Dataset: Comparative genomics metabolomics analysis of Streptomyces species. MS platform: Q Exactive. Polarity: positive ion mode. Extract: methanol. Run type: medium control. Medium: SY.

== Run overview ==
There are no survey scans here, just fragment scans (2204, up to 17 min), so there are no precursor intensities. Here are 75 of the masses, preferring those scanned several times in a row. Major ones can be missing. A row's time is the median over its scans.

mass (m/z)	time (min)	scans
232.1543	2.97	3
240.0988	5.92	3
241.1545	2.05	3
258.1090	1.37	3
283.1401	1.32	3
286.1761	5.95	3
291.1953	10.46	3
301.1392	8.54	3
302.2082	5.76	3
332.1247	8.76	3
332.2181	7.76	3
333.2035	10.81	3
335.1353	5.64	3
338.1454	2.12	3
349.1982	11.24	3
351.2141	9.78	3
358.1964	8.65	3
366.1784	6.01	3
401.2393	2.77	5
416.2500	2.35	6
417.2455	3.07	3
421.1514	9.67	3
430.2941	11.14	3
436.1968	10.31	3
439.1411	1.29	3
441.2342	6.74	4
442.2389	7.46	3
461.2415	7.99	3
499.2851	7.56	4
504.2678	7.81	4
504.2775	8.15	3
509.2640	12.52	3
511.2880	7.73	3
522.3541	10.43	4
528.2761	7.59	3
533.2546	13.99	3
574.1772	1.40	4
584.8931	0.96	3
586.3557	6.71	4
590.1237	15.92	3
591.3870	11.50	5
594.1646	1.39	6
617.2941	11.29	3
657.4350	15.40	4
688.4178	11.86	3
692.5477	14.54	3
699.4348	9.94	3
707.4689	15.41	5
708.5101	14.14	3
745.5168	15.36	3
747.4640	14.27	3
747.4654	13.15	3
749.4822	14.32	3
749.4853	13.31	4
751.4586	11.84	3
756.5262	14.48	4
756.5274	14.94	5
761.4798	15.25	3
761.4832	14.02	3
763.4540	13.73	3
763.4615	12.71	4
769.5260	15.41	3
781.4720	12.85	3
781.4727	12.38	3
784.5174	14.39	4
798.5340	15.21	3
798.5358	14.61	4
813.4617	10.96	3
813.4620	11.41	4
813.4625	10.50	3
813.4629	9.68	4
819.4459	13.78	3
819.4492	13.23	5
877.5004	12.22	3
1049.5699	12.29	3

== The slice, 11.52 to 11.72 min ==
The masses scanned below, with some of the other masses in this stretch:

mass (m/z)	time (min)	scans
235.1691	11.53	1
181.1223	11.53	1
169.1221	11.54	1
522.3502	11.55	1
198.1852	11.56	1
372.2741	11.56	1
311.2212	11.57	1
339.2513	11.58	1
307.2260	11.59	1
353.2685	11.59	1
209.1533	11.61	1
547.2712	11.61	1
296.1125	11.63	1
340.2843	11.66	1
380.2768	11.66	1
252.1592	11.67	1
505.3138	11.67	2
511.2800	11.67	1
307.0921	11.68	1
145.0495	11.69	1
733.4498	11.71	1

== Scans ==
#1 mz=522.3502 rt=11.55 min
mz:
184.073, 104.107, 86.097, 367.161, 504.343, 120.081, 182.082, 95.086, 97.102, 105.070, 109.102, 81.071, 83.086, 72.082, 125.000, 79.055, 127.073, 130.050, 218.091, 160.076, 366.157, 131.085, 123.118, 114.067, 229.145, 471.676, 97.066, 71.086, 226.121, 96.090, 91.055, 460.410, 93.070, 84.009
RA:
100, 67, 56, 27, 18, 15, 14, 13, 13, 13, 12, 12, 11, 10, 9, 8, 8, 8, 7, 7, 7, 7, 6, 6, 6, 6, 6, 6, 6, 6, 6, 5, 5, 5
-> Fragments with one fitting formula: 131.085 C10H11+, 130.050 C5H8NO3+, 120.081 C8H10N+, 109.102 C8H13+, 105.070 C8H9+, 104.107 C5H14NO+, 97.102 C7H13+, 95.086 C7H11+, 93.070 C7H9+, 91.055 C7H7+, 86.097 C5H12N+, 83.086 C6H11+, 81.071 C6H9+, 79.055 C6H7+, 72.082 C4H10N+. No confident formula. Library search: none.

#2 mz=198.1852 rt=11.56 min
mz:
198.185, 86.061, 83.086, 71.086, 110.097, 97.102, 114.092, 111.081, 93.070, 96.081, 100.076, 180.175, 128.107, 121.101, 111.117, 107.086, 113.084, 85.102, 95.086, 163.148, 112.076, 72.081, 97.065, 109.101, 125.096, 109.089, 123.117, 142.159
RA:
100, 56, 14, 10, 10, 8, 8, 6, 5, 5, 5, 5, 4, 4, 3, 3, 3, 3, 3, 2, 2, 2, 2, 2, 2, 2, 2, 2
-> Likely formula C12H23NO ([M+H]+, ion C12H24NO+). Estimated probability 0.99.
Fragment ions: 198.185 = precursor; 180.175 = C12H22N+ (loss of H2O); 163.148 = C12H19+ (loss of H2O + NH3); 128.107 = C7H14NO+ (loss of C5H10); 121.101 = C9H13+; 114.092 = C6H12NO+ (loss of C6H12); 112.076 = C6H10NO+ (loss of C6H14); 111.117 = C8H15+ (loss of C4H9NO); 111.081 = C7H11O+ (loss of C5H13N); 110.097 = C7H12N+ (loss of C5H12O); 107.086 = C8H11+; 100.076 = C5H10NO+ (loss of C7H14); 97.102 = C7H13+; 96.081 = C6H10N+; 95.086 = C7H11+; 93.070 = C7H9+; 86.061 = C4H8NO+; 85.102 = C6H13+; 83.086 = C6H11+; 71.086 = C5H11+

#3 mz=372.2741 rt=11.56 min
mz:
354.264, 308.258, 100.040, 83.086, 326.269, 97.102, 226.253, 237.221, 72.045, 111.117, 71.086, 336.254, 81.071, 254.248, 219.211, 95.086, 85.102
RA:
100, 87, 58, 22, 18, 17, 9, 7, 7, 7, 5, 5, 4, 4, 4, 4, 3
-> Likely formula C20H37NO5 ([M+H]+, ion C20H38NO5+). Estimated probability 0.99.
Fragment ions: 354.264 = C20H36NO4+ (loss of H2O); 336.254 = C20H34NO3+ (loss of 2 H2O); 326.269 = C19H36NO3+ (loss of CH2O2); 308.258 = C19H34NO2+ (loss of CH2O2 + H2O); 254.248 = C16H32NO+; 237.221 = C16H29O+; 226.253 = C15H32N+; 219.211 = C16H27+; 111.117 = C8H15+; 100.040 = C4H6NO2+; 97.102 = C7H13+; 95.086 = C7H11+; 83.086 = C6H11+; 81.071 = C6H9+; 72.045 = C3H6NO+; 71.086 = C5H11+
Ranked candidates for C20H37NO5 [M+H]+: 18% CCCCCCCCCCCCCCC(NC(=O)CCC(=O)O)C(=O)O (in silico); 82% not listed

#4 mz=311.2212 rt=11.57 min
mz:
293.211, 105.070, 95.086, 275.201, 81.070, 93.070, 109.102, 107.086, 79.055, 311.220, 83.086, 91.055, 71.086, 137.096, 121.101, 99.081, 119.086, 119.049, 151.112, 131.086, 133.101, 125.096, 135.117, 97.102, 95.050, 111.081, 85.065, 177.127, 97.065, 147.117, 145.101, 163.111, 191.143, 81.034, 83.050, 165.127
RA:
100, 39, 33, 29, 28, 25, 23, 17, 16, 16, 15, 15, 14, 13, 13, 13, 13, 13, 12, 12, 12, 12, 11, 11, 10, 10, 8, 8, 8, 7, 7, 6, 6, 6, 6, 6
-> Ion formula C18H31O4+; adduct and structure open. Estimated probability 1.00.
Fragment ions: 311.220 = precursor; 293.211 = C18H29O3+ (loss of H2O); 275.201 = C18H27O2+ (loss of 2 H2O); 191.143 = C13H19O+; 177.127 = C12H17O+; 165.127 = C11H17O+; 163.111 = C11H15O+; 151.112 = C10H15O+; 147.117 = C11H15+; 145.101 = C11H13+; 137.096 = C9H13O+; 135.117 = C10H15+; 133.101 = C10H13+; 131.086 = C10H11+; 125.096 = C8H13O+; 121.101 = C9H13+; 119.086 = C9H11+; 119.049 = C8H7O+; 111.081 = C7H11O+; 109.102 = C8H13+; 107.086 = C8H11+; 105.070 = C8H9+; 99.081 = C6H11O+; 97.102 = C7H13+; 97.065 = C6H9O+; 95.086 = C7H11+; 95.050 = C6H7O+; 93.070 = C7H9+; 91.055 = C7H7+; 85.065 = C5H9O+; 83.086 = C6H11+; 83.050 = C5H7O+; 81.070 = C6H9+; 81.034 = C5H5O+; 79.055 = C6H7+; 71.086 = C5H11+

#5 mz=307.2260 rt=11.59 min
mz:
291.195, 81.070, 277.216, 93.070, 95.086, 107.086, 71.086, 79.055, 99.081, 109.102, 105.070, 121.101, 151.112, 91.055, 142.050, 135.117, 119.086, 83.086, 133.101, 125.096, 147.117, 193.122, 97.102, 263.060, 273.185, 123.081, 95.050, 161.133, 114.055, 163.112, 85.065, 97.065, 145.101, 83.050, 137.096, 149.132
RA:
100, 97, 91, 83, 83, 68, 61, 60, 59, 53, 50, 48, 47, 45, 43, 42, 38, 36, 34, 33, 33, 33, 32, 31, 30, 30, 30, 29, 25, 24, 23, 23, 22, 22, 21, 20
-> Ion formula C19H31O3+; adduct and structure open. Estimated probability 1.00.
Fragment ions: 291.195 = C18H27O3+ (loss of CH4); 277.216 = C18H29O2+ (loss of CH2O); 273.185 = C18H25O2+; 193.122 = C12H17O2+; 163.112 = C11H15O+; 161.133 = C12H17+; 151.112 = C10H15O+; 149.132 = C11H17+; 147.117 = C11H15+; 145.101 = C11H13+; 137.096 = C9H13O+; 135.117 = C10H15+; 133.101 = C10H13+; 125.096 = C8H13O+; 123.081 = C8H11O+; 121.101 = C9H13+; 119.086 = C9H11+; 109.102 = C8H13+; 107.086 = C8H11+; 105.070 = C8H9+; 99.081 = C6H11O+; 97.102 = C7H13+; 97.065 = C6H9O+; 95.086 = C7H11+; 95.050 = C6H7O+; 93.070 = C7H9+; 91.055 = C7H7+; 85.065 = C5H9O+; 83.086 = C6H11+; 83.050 = C5H7O+; 81.070 = C6H9+; 79.055 = C6H7+; 71.086 = C5H11+

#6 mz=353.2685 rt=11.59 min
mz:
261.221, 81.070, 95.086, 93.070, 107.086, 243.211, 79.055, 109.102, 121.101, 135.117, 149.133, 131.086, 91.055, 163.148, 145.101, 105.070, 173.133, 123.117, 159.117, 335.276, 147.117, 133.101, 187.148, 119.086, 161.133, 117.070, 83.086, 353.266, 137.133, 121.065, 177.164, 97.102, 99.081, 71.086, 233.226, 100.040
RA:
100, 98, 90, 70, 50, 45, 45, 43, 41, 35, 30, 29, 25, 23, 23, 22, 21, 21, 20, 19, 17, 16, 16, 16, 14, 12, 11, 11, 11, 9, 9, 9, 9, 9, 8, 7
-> [M+H]+ of MG 18:3, C21H36O4. Estimated probability 0.92.
Fragment ions: 353.266 = precursor; 261.221 = C18H29O+ (loss of C3H8O3); 243.211 = C18H27+; 233.226 = C17H29+; 187.148 = C14H19+; 177.164 = C13H21+; 173.133 = C13H17+; 163.148 = C12H19+; 161.133 = C12H17+; 159.117 = C12H15+; 149.133 = C11H17+; 147.117 = C11H15+; 145.101 = C11H13+; 137.133 = C10H17+; 135.117 = C10H15+; 133.101 = C10H13+; 131.086 = C10H11+; 123.117 = C9H15+; 121.101 = C9H13+; 121.065 = C8H9O+; 119.086 = C9H11+; 117.070 = C9H9+; 109.102 = C8H13+; 107.086 = C8H11+; 105.070 = C8H9+; 99.081 = C6H11O+; 97.102 = C7H13+; 95.086 = C7H11+; 93.070 = C7H9+; 91.055 = C7H7+; 83.086 = C6H11+; 81.070 = C6H9+; 79.055 = C6H7+; 71.086 = C5H11+

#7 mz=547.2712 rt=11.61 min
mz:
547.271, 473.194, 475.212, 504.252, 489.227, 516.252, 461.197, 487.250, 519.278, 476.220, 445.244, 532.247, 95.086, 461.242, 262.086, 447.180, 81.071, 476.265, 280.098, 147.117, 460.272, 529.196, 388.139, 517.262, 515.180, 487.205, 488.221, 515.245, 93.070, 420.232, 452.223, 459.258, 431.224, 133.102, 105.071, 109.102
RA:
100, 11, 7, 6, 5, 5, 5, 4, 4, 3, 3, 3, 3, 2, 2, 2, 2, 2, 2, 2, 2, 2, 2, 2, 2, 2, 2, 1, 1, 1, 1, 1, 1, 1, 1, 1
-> Neutral losses: CO to 519.278, CH2O to 517.262, CH4O to 515.245, C2H4O2 to 487.250. Fragments with one fitting formula: 147.117 C11H15+, 133.102 C10H13+, 109.102 C8H13+, 105.071 C8H9+, 95.086 C7H11+, 93.070 C7H9+, 81.071 C6H9+. No confident formula. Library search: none.

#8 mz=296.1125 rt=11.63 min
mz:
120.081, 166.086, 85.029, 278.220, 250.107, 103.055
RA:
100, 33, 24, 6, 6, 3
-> Likely formula C14H17NO6 ([M+H]+, ion C14H18NO6+). Estimated probability 0.99. Class: Carboxylic acids and derivatives.
Fragment ions: 250.107 = C13H16NO4+ (loss of CH2O2); 166.086 = C9H12NO2+; 120.081 = C8H10N+; 85.029 = C4H5O2+
Ranked candidates for C14H17NO6 [M+H]+: 20% O=C(CCC(O)C(=O)O)NC(Cc1ccccc1)C(=O)O (in silico); 3% 2-[[(1R)-1-carboxy-2-phenylethyl]amino]pentanedioic acid, O=C(O)CCC(NC(Cc1ccccc1)C(=O)O)C(=O)O; 77% not listed

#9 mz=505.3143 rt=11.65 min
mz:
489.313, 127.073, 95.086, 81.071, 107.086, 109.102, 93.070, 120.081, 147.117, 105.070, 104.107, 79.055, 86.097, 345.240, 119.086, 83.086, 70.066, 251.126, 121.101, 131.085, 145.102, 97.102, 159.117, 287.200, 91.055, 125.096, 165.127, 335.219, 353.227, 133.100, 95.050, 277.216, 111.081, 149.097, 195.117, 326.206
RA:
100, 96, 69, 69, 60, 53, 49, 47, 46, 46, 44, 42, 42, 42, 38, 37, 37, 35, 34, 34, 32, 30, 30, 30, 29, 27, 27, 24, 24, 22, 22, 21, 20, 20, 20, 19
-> Fragments with one fitting formula: 159.117 C12H15+, 149.097 C10H13O+, 147.117 C11H15+, 145.102 C11H13+, 131.085 C10H11+, 125.096 C8H13O+, 121.101 C9H13+, 120.081 C8H10N+, 119.086 C9H11+, 111.081 C7H11O+, 109.102 C8H13+, 107.086 C8H11+, 105.070 C8H9+, 104.107 C5H14NO+, 97.102 C7H13+, 95.086 C7H11+, 95.050 C6H7O+, 93.070 C7H9+, 91.055 C7H7+, 86.097 C5H12N+, 83.086 C6H11+, 81.071 C6H9+, 79.055 C6H7+, 70.066 C4H8N+. No confident formula. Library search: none.

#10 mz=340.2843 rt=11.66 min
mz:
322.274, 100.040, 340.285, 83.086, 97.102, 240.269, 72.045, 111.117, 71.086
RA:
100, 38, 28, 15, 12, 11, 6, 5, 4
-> Likely formula C20H37NO3 ([M+H]+, ion C20H38NO3+). Estimated probability 0.89.
Fragment ions: 340.285 = precursor; 322.274 = C20H36NO2+ (loss of H2O); 240.269 = C16H34N+; 111.117 = C8H15+; 100.040 = C4H6NO2+; 97.102 = C7H13+; 83.086 = C6H11+; 72.045 = C3H6NO+; 71.086 = C5H11+
Ranked candidates for C20H37NO3 [M+H]+: 20% CCCCCCC=CCCCCCCCCNC(=O)CCC(=O)O (in silico); 80% not listed

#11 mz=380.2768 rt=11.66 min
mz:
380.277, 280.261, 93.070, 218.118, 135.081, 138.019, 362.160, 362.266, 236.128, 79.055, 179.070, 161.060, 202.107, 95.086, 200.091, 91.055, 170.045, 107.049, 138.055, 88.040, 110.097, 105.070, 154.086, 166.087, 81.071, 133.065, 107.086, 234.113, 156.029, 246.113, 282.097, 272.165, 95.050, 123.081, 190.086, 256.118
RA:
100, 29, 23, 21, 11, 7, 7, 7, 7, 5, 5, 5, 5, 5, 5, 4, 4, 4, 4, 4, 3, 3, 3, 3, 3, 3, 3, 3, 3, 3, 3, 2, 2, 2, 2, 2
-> Neutral losses: H2O to 362.266. Fragments with one fitting formula: 154.086 C8H12NO2+, 138.055 C7H8NO2+, 135.081 C9H11O+, 123.081 C8H11O+, 110.097 C7H12N+, 107.086 C8H11+, 107.049 C7H7O+, 105.070 C8H9+, 95.086 C7H11+, 95.050 C6H7O+, 93.070 C7H9+, 91.055 C7H7+, 88.040 C3H6NO2+, 81.071 C6H9+, 79.055 C6H7+. No confident formula. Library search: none.

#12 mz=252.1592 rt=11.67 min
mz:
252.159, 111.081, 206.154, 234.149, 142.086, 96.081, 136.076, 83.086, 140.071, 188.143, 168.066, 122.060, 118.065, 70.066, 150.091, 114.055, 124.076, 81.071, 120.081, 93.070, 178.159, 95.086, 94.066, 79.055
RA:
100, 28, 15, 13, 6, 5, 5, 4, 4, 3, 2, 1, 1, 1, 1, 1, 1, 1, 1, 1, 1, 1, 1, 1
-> Likely formula C14H21NO3 ([M+H]+, ion C14H22NO3+). Estimated probability 0.78.
Fragment ions: 252.159 = precursor; 234.149 = C14H20NO2+ (loss of H2O); 206.154 = C13H20NO+ (loss of CH2O2); 188.143 = C13H18N+ (loss of CH2O2 + H2O); 168.066 = C8H10NO3+ (loss of C6H12); 150.091 = C9H12NO+; 142.086 = C7H12NO2+; 140.071 = C7H10NO2+; 136.076 = C8H10NO+; 124.076 = C7H10NO+; 122.060 = C7H8NO+; 118.065 = C8H8N+; 114.055 = C5H8NO2+; 111.081 = C7H11O+; 96.081 = C6H10N+; 83.086 = C6H11+; 81.071 = C6H9+; 70.066 = C4H8N+

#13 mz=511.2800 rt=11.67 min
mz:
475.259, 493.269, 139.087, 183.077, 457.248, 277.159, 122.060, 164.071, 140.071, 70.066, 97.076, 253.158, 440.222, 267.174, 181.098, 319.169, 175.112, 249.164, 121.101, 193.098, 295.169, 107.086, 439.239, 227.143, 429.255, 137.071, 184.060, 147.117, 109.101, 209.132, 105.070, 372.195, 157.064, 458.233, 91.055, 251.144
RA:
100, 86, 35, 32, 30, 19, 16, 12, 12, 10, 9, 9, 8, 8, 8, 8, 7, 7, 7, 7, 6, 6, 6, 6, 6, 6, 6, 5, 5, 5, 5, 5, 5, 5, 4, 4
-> Ion formula C29H39N2O6+; adduct and structure open. Estimated probability 1.00.
Fragment ions: 493.269 = C29H37N2O5+ (loss of H2O); 475.259 = C29H35N2O4+ (loss of 2 H2O); 458.233 = C29H32NO4+ (loss of 2 H2O + NH3); 457.248 = C29H33N2O3+ (loss of 3 H2O); 440.222 = C29H30NO3+; 439.239 = C29H31N2O2+; 429.255 = C28H33N2O2+; 319.169 = C22H23O2+; 295.169 = C20H23O2+; 277.159 = C20H21O+; 267.174 = C19H23O+; 253.158 = C18H21O+; 251.144 = C18H19O+; 249.164 = C19H21+; 227.143 = C16H19O+; 209.132 = C16H17+; 193.098 = C10H13N2O2+; 184.060 = C8H10NO4+; 183.077 = C8H11N2O3+; 181.098 = C9H13N2O2+; 175.112 = C12H15O+; 164.071 = C9H10NO2+; 157.064 = C11H9O+; 147.117 = C11H15+; 140.071 = C7H10NO2+; 139.087 = C7H11N2O+; 137.071 = C7H9N2O+; 122.060 = C7H8NO+; 121.101 = C9H13+; 109.101 = C8H13+; 107.086 = C8H11+; 105.070 = C8H9+; 97.076 = C5H9N2+; 91.055 = C7H7+; 70.066 = C4H8N+

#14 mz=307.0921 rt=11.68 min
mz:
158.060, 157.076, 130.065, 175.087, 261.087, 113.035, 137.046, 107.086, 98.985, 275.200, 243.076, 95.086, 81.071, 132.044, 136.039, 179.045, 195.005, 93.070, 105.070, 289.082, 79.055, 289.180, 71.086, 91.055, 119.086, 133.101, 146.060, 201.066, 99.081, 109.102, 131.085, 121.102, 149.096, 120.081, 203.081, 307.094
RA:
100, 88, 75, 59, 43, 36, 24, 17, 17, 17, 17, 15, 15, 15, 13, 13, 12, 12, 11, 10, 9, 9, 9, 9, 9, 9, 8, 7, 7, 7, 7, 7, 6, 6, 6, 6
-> Tentative composition C14H15N2O6+. The call may need more than this one scan. Estimated probability 0.59.
Fragment ions: 307.094 = precursor; 289.082 = C14H13N2O5+ (loss of H2O); 261.087 = C13H13N2O4+ (loss of CH2O2); 243.076 = C13H11N2O3+ (loss of CH2O2 + H2O); 203.081 = C11H11N2O2+; 201.066 = C11H9N2O2+; 179.045 = C8H7N2O3+; 175.087 = C10H11N2O+; 158.060 = C10H8NO+; 157.076 = C10H9N2+; 149.096 = C10H13O+; 146.060 = C9H8NO+; 136.039 = C7H6NO2+; 133.101 = C10H13+; 132.044 = C8H6NO+; 131.085 = C10H11+; 130.065 = C9H8N+; 120.081 = C8H10N+; 119.086 = C9H11+; 113.035 = C4H5N2O2+; 107.086 = C8H11+; 105.070 = C8H9+; 99.081 = C6H11O+; 95.086 = C7H11+; 93.070 = C7H9+; 91.055 = C7H7+; 81.071 = C6H9+; 79.055 = C6H7+

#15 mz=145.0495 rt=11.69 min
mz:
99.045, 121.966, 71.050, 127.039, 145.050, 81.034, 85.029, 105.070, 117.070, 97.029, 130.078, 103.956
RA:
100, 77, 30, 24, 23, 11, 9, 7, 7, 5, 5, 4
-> Ion formula C6H9O4+; adduct and structure open. Estimated probability 1.00.
Fragment ions: 145.050 = precursor; 127.039 = C6H7O3+ (loss of H2O); 99.045 = C5H7O2+ (loss of CH2O2); 97.029 = C5H5O2+ (loss of CH4O2); 85.029 = C4H5O2+ (loss of C2H4O2); 81.034 = C5H5O+ (loss of CH2O2 + H2O); 71.050 = C4H7O+ (loss of C2H2O3)

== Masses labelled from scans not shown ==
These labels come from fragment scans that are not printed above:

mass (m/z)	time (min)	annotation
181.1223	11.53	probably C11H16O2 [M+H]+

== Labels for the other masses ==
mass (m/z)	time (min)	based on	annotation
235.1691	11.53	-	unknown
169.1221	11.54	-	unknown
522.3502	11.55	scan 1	unknown
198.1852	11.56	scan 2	probably C12H23NO [M+H]+
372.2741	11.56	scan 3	probably C20H37NO5 [M+H]+
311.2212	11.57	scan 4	C18H31O4+
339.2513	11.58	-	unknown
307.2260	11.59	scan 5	C19H31O3+
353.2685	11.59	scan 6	MG 18:3, C21H36O4 [M+H]+
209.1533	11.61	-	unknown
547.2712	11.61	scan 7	unknown
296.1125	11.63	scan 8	probably C14H17NO6 [M+H]+
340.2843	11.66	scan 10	probably C20H37NO3 [M+H]+
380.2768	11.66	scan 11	unknown
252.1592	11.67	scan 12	probably C14H21NO3 [M+H]+
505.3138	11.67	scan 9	unknown
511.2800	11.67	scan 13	C29H39N2O6+
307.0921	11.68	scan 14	tentatively C14H15N2O6+
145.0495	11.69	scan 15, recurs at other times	C6H9O4+ (perhaps background, or a peak's tail)
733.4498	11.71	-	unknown